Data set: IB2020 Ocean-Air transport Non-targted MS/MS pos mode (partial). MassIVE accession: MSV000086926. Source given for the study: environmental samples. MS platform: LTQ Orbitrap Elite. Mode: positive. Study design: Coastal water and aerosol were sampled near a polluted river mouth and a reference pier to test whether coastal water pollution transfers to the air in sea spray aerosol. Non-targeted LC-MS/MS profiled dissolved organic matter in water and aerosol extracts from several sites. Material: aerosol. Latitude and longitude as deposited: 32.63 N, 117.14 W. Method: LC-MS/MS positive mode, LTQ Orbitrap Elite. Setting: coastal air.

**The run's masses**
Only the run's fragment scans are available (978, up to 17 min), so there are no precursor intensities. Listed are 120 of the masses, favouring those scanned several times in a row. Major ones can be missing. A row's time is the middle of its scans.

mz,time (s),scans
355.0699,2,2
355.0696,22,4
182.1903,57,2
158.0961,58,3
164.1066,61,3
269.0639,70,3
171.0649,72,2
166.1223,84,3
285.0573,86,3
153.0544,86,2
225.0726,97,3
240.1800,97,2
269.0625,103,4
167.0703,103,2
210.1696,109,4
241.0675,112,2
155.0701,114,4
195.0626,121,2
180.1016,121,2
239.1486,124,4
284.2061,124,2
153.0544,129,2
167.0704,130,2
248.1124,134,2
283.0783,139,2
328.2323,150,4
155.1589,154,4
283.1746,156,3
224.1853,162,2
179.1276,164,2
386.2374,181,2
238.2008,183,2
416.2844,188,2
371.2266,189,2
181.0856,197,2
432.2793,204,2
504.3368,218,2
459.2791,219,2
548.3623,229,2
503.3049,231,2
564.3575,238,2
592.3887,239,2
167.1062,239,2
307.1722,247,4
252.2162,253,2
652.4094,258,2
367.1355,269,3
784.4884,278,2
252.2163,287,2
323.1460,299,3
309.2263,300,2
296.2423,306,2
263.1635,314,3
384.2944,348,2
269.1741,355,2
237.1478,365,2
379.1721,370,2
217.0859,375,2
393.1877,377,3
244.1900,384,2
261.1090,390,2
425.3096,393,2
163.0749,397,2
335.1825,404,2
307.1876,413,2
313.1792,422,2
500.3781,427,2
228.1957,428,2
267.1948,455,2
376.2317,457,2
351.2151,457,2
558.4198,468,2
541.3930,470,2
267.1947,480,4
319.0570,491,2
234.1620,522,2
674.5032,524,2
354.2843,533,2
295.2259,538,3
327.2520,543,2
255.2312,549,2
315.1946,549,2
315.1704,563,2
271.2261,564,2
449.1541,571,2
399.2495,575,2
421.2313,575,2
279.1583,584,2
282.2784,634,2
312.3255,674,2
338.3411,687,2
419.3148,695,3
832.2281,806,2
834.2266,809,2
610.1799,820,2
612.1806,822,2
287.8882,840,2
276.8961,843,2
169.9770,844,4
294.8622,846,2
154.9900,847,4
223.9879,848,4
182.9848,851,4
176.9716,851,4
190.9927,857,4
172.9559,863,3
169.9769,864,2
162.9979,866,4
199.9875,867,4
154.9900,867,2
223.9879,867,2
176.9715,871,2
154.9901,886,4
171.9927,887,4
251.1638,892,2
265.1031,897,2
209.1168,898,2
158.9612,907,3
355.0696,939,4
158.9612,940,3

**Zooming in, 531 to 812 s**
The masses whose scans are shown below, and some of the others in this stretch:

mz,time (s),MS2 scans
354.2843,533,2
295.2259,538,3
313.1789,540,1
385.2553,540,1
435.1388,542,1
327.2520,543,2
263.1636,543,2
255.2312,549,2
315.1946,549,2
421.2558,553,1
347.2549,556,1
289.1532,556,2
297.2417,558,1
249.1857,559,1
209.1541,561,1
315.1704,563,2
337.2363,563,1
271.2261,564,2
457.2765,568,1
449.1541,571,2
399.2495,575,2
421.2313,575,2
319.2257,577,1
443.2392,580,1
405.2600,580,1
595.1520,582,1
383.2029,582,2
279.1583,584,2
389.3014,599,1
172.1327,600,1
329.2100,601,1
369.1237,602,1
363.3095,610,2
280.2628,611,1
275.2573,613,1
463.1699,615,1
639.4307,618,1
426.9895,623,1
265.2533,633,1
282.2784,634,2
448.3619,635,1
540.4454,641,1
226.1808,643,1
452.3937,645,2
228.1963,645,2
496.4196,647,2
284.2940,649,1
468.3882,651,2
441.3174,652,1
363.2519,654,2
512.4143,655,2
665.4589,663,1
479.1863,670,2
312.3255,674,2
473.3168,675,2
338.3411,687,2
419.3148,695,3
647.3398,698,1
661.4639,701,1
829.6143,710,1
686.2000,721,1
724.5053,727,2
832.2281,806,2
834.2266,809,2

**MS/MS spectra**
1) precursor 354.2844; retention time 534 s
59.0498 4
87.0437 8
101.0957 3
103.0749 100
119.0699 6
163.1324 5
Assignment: Ion formula probably C17H40NO6+. Likely class: Organooxygen compounds.
Assigned peaks:
  163.1324 C8H19O3+ loss of C9H21NO3
  119.0699 C5H11O3+
  103.0749 C5H11O2+
  87.0437 C4H7O2+
Structure candidates for C17H36O6 [M+NH4]+, most likely first:
  CCCCOCCOCCOCOCCOCCOCCCC, p=0.50
  none of these, p=0.50

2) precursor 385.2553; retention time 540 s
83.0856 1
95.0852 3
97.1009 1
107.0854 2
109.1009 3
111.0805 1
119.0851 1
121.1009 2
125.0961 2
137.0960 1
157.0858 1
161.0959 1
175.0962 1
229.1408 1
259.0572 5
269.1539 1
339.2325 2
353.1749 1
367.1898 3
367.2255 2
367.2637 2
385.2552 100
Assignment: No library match. No formula scored well. By mass alone: 157.0858 C8H13O3+, 137.0960 C9H13O+, 125.0961 C8H13O+, 121.1009 C9H13+, 119.0851 C9H11+, 111.0805 C7H11O+, 109.1009 C8H13+, 107.0854 C8H11+, 97.1009 C7H13+, 95.0852 C7H11+, 83.0856 C6H11+.

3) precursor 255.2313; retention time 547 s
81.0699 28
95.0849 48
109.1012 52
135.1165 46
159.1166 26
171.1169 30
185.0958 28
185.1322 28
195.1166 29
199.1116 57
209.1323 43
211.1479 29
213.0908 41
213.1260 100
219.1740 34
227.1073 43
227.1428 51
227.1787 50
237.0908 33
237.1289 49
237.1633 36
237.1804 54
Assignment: Ion formula probably C16H31O2+.

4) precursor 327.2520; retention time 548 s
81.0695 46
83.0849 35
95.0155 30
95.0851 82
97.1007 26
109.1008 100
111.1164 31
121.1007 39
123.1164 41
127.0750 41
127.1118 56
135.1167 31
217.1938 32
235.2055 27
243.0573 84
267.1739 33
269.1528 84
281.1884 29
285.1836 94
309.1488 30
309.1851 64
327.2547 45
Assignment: Probably MG 16:2, C19H34O4, as [M+H]+.
Assigned peaks:
  327.2547 C19H35O4+ (precursor)
  235.2055 C16H27O+ loss of C3H8O3
  217.1938 C16H25+
  135.1167 C10H15+ loss of C9H20O4
  127.1118 C8H15O+
  127.0750 C7H11O2+
  123.1164 C9H15+
  121.1007 C9H13+
  111.1164 C8H15+
  109.1008 C8H13+
  97.1007 C7H13+
  95.0851 C7H11+
  83.0849 C6H11+
  81.0695 C6H9+

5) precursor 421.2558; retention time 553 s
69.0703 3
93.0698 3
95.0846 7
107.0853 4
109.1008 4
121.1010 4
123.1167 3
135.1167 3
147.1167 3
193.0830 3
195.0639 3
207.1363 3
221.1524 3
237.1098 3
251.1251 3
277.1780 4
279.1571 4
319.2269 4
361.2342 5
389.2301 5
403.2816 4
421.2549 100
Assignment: Ion formula probably C22H38NaO6+. This scan alone may not settle the call.
Assigned peaks:
  421.2549 C22H38NaO6+ (precursor)
  361.2342 C20H34NaO4+ loss of C2H4O2
  279.1571 C16H23O4+
  277.1780 C17H25O3+
  251.1251 C12H20NaO4+ loss of C10H18O2
  237.1098 C11H18NaO4+ loss of C11H20O2
  221.1524 C14H21O2+
  207.1363 C13H19O2+
  195.0639 C10H11O4+
  193.0830 C9H14NaO3+
  147.1167 C11H15+
  135.1167 C10H15+
  123.1167 C9H15+
  121.1010 C9H13+
  109.1008 C8H13+
  107.0853 C8H11+
  95.0846 C7H11+
  93.0698 C7H9+
  69.0703 C5H9+

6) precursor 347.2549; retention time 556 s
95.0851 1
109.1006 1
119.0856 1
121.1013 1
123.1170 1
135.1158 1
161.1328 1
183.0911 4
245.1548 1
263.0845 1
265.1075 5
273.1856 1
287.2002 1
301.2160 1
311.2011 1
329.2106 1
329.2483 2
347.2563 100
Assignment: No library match. No formula scored well. By mass alone: 135.1158 C10H15+, 109.1006 C8H13+, 95.0851 C7H11+.

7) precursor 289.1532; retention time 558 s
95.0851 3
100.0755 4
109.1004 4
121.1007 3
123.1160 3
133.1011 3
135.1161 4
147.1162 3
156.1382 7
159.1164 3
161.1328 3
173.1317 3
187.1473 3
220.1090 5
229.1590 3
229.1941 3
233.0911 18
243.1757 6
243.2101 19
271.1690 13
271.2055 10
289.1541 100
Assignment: Ion formula probably C12H27NaO4P+. This scan alone may not settle the call.

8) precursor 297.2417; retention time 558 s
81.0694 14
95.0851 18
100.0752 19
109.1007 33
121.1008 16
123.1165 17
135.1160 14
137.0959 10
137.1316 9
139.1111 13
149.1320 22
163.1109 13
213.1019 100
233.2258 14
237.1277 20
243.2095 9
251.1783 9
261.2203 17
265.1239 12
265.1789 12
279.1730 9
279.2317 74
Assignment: Ion C18H33O3+, likely [M+H]+ of C18H32O3; structure open.
Assigned peaks:
  279.2317 C18H31O2+ loss of H2O
  261.2203 C18H29O+ loss of 2 H2O
  243.2095 C18H27+ loss of 3 H2O
  233.2258 C17H29+ loss of CH2O2 + H2O
  163.1109 C11H15O+
  149.1320 C11H17+ loss of C7H16O3
  139.1111 C9H15O+ loss of C9H18O2
  137.1316 C10H17+ loss of C8H16O3
  137.0959 C9H13O+ loss of C9H20O2
  135.1160 C10H15+ loss of C8H18O3
  123.1165 C9H15+ loss of C9H18O3
  121.1008 C9H13+ loss of C9H20O3
  109.1007 C8H13+ loss of C10H20O3
  95.0851 C7H11+
  81.0694 C6H9+

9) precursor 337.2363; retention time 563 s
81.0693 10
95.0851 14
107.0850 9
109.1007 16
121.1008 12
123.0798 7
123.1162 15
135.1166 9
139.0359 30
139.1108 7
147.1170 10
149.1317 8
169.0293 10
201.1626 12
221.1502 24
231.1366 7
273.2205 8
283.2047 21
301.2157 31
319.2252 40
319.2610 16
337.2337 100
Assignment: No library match. No formula scored well. Neutral losses: H2O to 319.2252, 2 H2O to 301.2157, 3 H2O to 283.2047, CH2O2 + H2O to 273.2205. By mass alone: 149.1317 C11H17+, 139.1108 C9H15O+, 135.1166 C10H15+, 123.1162 C9H15+, 123.0798 C8H11O+, 121.1008 C9H13+, 109.1007 C8H13+, 107.0850 C8H11+, 95.0851 C7H11+, 81.0693 C6H9+.

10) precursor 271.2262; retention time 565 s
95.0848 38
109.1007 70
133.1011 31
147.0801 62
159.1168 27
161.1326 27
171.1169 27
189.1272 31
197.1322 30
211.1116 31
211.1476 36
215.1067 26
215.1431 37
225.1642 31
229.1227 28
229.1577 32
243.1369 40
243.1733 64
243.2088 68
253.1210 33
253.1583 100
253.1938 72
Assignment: Ion formula probably C16H31O3+. This scan alone may not settle the call.

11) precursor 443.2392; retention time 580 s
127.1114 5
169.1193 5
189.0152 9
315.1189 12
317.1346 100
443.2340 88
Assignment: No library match. No formula scored well.

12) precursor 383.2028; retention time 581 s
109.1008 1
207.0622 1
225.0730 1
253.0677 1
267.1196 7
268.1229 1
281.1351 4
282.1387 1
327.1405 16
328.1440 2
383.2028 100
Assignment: [M+Na]+ of C18H32O7, probably Tributyl citrate, CCCCOC(=O)CC(O)(CC(=O)OCCCC)C(=O)OCCCC. Likely class: Carboxylic acids and derivatives.
Assigned peaks:
  383.2028 C18H32NaO7+ (precursor)
  327.1405 C14H24NaO7+ loss of C4H8
  281.1351 C13H22NaO5+ loss of C5H10O2
  267.1196 C12H20NaO5+ loss of C6H12O2
  207.0622 C9H12NaO4+ loss of C9H20O3
Structure candidates for C18H32O7 [M+Na]+, most likely first:
  Tributyl citrate, CCCCOC(=O)CC(O)(CC(=O)OCCCC)C(=O)OCCCC, p=0.86
  tris(2-methylpropyl) 2-hydroxypropane-1,2,3-tricarboxylate, CC(C)COC(=O)CC(O)(CC(=O)OCC(C)C)C(=O)OCC(C)C, p=0.06
  none of these, p=0.08

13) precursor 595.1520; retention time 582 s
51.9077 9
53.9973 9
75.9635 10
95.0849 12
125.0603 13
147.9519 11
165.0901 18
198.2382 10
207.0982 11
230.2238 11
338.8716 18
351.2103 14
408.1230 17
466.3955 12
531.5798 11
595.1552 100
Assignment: The ion is C29H22F6N4NaO2+. Another ion of the same compound would help confirm this.

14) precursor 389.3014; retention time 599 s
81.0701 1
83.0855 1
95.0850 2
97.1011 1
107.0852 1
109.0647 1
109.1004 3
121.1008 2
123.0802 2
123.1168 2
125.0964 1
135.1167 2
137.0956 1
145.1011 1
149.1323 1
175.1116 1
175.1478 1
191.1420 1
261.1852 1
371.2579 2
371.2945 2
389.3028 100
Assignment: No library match. No formula scored well. By mass alone: 149.1323 C11H17+, 145.1011 C11H13+, 137.0956 C9H13O+, 135.1167 C10H15+, 123.1168 C9H15+, 123.0802 C8H11O+, 121.1008 C9H13+, 109.1004 C8H13+, 109.0647 C7H9O+, 107.0852 C8H11+, 97.1011 C7H13+, 95.0850 C7H11+, 83.0855 C6H11+.

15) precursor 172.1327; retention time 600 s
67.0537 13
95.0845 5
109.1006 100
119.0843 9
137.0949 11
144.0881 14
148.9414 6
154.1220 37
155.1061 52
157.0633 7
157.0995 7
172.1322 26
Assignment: The ion is C9H18NO2+. Likely class: Lactones.
Assigned peaks:
  172.1322 C9H18NO2+ (precursor)
  155.1061 C9H15O2+ loss of NH3
  154.1220 C9H16NO+ loss of H2O
  137.0949 C9H13O+ loss of H2O + NH3
  119.0843 C9H11+ loss of 2 H2O + NH3
  109.1006 C8H13+ loss of CH5NO2
  95.0845 C7H11+ loss of C2H7NO2
  67.0537 C5H7+ loss of C4H11NO2

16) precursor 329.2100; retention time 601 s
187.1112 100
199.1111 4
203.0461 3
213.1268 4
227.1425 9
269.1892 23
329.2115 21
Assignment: The ion is C21H29O3+. Likely class: Prenol lipids.
Assigned peaks:
  329.2115 C21H29O3+ (precursor)
  269.1892 C19H25O+ loss of C2H4O2
  227.1425 C16H19O+ loss of C5H10O2
  187.1112 C13H15O+ loss of C8H14O2

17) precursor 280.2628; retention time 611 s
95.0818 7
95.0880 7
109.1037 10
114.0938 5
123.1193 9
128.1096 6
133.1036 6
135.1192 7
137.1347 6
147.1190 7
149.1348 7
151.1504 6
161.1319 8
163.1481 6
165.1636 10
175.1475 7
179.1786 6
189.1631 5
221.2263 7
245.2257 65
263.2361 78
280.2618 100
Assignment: The ion is C18H34NO+.
Assigned peaks:
  280.2618 C18H34NO+ (precursor)
  263.2361 C18H31O+ loss of NH3
  245.2257 C18H29+ loss of H2O + NH3
  221.2263 C16H29+ loss of C2H5NO
  179.1786 C13H23+ loss of C5H11NO
  165.1636 C12H21+ loss of C6H13NO
  163.1481 C12H19+ loss of C6H15NO

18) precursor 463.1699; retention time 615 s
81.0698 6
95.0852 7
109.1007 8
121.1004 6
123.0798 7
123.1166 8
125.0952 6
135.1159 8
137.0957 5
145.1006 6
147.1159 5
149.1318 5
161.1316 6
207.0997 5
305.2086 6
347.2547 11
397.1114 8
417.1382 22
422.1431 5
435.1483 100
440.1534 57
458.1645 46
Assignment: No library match. No formula scored well. By mass alone: 161.1316 C12H17+, 149.1318 C11H17+, 147.1159 C11H15+, 145.1006 C11H13+, 137.0957 C9H13O+, 135.1159 C10H15+, 125.0952 C8H13O+, 123.1166 C9H15+, 123.0798 C8H11O+, 121.1004 C9H13+, 109.1007 C8H13+, 95.0852 C7H11+, 81.0698 C6H9+.

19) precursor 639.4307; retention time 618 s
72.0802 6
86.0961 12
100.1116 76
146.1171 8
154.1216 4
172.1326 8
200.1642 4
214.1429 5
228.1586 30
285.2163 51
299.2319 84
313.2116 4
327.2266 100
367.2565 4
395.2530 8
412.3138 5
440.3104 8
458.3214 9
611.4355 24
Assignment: Ion C33H59N4O8+, likely [M+H]+ of C33H58N4O8; structure open. Likely class: Peptidomimetics.
Assigned peaks:
  611.4355 C32H59N4O7+ loss of CO
  458.3214 C23H44N3O6+ loss of C10H15NO2
  440.3104 C23H42N3O5+ loss of C10H17NO3
  395.2530 C21H35N2O5+
  327.2266 C17H31N2O4+
  313.2116 C16H29N2O4+
  299.2319 C16H31N2O3+
  285.2163 C15H29N2O3+
  228.1586 C12H22NO3+
  214.1429 C11H20NO3+
  172.1326 C9H18NO2+
  154.1216 C9H16NO+
  146.1171 C7H16NO2+
  100.1116 C6H14N+
  86.0961 C5H12N+
  72.0802 C4H10N+

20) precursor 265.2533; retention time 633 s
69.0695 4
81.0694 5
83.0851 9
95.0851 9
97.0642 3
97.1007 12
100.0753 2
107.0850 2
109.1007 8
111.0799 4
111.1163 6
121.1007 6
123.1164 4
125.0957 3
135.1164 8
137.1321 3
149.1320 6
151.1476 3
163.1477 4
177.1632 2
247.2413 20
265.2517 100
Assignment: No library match. No formula scored well. Neutral losses: H2O to 247.2413. By mass alone: 163.1477 C12H19+, 151.1476 C11H19+, 149.1320 C11H17+, 137.1321 C10H17+, 135.1164 C10H15+, 125.0957 C8H13O+, 123.1164 C9H15+, 121.1007 C9H13+, 111.1163 C8H15+, 111.0799 C7H11O+, 109.1007 C8H13+, 107.0850 C8H11+, 97.1007 C7H13+, 97.0642 C6H9O+, 95.0851 C7H11+, 83.0851 C6H11+, 81.0694 C6H9+, 69.0695 C5H9+.

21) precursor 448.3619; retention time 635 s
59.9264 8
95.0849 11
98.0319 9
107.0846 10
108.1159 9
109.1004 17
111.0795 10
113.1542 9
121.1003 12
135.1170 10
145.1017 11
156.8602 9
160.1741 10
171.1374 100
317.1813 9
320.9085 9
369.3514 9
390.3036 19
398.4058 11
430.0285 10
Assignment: The ion is C24H50NO6+.
Assigned peaks:
  171.1374 C10H19O2+
  135.1170 C10H15+
  121.1003 C9H13+
  111.0795 C7H11O+
  109.1004 C8H13+
  107.0846 C8H11+
  95.0849 C7H11+
Structure candidates for C24H46O6 [M+NH4]+, most likely first:
  Sorbitan stearate, CCCCCCCCCCCCCCCCCC(=O)OCC(O)C1OCC(O)C1O, p=0.12
  none of these, p=0.88

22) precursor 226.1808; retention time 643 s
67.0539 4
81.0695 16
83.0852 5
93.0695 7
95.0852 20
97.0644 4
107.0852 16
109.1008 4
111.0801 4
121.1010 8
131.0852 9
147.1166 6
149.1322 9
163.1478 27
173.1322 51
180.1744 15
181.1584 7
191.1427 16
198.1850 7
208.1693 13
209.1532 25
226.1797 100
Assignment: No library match. No formula scored well. Neutral losses: NH3 to 209.1532, H2O to 208.1693, H2O + NH3 to 191.1427, CH2O2 to 180.1744. By mass alone: 163.1478 C12H19+, 149.1322 C11H17+, 121.1010 C9H13+, 111.0801 C7H11O+, 109.1008 C8H13+, 107.0852 C8H11+, 97.0644 C6H9O+, 95.0852 C7H11+, 93.0695 C7H9+, 83.0852 C6H11+, 81.0695 C6H9+, 67.0539 C5H7+.

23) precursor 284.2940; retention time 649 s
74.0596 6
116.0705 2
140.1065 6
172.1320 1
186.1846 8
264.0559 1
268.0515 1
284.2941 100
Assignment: Ion C18H38NO+, likely [M+H]+ of C18H37NO; structure open.
Assigned peaks:
  284.2941 C18H38NO+ (precursor)
  186.1846 C11H24NO+ loss of C7H14
  74.0596 C3H8NO+
Structure candidates for C18H37NO [M+H]+, most likely first:
  N-heptylundecanamide, CCCCCCCCCCC(=O)NCCCCCCC, p=0.13
  none of these, p=0.87

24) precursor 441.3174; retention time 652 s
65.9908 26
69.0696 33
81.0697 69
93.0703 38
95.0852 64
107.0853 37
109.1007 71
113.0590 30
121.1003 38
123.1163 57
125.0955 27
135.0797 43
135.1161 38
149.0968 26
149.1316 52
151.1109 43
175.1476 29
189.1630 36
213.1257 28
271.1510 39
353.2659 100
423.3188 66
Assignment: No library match. No formula scored well. By mass alone: 151.1109 C10H15O+, 149.1316 C11H17+, 135.1161 C10H15+, 135.0797 C9H11O+, 125.0955 C8H13O+, 123.1163 C9H15+, 121.1003 C9H13+, 113.0590 C6H9O2+, 109.1007 C8H13+, 107.0853 C8H11+, 95.0852 C7H11+, 81.0697 C6H9+, 69.0696 C5H9+.

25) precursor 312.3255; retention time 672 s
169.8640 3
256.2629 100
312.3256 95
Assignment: The ion is C20H42NO+.
Assigned peaks:
  312.3256 C20H42NO+ (precursor)
  256.2629 C16H34NO+ loss of C4H8
Structure candidates for C20H41NO [M+H]+, most likely first:
  N-tert-butylhexadecanamide, CCCCCCCCCCCCCCCC(=O)NC(C)(C)C, p=0.20
  Palmitamide, N-isobutyl-, CCCCCCCCCCCCCCCC(=O)NCC(C)C, p=0.07
  N-butylhexadecanamide, CCCCCCCCCCCCCCCC(=O)NCCCC, p=0.04
  none of these, p=0.69

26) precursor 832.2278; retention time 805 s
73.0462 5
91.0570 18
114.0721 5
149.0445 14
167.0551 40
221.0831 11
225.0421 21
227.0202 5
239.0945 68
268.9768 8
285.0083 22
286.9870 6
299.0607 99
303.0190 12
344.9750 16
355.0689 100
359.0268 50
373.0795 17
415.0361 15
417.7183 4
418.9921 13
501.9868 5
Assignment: Reads as siloxane background ion.

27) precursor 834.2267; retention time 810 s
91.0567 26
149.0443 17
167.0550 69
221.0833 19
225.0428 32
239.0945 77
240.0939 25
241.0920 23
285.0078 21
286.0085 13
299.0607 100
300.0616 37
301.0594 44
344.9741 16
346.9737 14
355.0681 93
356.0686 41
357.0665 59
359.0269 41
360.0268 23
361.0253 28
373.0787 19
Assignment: Reads as siloxane background ion.

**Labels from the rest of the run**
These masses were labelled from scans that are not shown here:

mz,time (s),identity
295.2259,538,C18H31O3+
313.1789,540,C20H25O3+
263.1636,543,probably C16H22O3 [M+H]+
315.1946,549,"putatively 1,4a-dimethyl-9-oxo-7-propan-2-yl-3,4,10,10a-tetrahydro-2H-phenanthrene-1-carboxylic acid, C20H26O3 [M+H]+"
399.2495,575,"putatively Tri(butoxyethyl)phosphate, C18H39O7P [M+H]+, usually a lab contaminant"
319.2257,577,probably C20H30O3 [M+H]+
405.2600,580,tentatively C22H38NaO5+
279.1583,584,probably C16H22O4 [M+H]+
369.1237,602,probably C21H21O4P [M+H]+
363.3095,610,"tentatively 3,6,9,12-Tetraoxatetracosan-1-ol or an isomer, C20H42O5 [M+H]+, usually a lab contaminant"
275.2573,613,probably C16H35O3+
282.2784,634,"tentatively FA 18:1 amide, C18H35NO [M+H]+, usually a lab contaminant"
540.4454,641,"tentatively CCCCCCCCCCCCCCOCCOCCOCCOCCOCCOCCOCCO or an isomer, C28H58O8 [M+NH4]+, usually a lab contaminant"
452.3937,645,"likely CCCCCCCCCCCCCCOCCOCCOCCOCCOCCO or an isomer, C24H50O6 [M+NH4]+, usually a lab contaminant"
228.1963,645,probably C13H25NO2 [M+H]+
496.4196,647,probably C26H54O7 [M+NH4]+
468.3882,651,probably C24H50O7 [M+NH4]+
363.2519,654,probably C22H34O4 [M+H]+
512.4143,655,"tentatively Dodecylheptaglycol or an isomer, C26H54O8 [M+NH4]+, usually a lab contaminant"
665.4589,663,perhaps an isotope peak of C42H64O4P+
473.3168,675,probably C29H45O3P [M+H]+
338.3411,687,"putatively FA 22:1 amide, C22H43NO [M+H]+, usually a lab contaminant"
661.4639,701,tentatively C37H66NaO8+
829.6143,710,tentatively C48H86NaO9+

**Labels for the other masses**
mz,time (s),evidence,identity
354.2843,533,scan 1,tentatively C17H40NO6+
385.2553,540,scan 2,no label
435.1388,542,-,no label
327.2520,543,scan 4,"likely MG 16:2, C19H34O4 [M+H]+"
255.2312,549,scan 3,tentatively C16H31O2+
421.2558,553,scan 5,tentatively C22H38NaO6+
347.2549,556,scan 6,no label
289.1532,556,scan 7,tentatively C12H27NaO4P+
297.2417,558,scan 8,probably C18H32O3 [M+H]+
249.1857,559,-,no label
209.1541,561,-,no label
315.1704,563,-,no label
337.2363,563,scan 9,no label
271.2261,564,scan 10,tentatively C16H31O3+
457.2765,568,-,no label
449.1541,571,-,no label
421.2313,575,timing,"probably [M+Na]+ of the molecule that gives 399.2495 (putatively Tri(butoxyethyl)phosphate), usually a lab contaminant"
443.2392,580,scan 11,no label
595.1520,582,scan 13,probably C29H22F6N4NaO2+
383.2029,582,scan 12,"likely Tributyl citrate, C18H32O7 [M+Na]+, usually a lab contaminant"
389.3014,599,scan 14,no label
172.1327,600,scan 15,C9H18NO2+
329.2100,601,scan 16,C21H29O3+
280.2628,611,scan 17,C18H34NO+
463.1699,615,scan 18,no label
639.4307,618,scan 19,probably C33H58N4O8 [M+H]+
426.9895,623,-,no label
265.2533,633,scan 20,no label
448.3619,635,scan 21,C24H50NO6+
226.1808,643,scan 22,no label
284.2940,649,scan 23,probably C18H37NO [M+H]+
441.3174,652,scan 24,no label
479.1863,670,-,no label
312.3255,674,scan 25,C20H42NO+
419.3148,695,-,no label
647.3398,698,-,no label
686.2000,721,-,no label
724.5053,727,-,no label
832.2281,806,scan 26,probably a siloxane background ion
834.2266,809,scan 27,probably a siloxane background ion

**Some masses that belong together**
- At 575 s, 2 masses probably come from one molecule, putatively Tri(butoxyethyl)phosphate (C18H39O7P), usually a lab contaminant: 399.2495 [M+H]+ and 421.2313 [M+Na]+.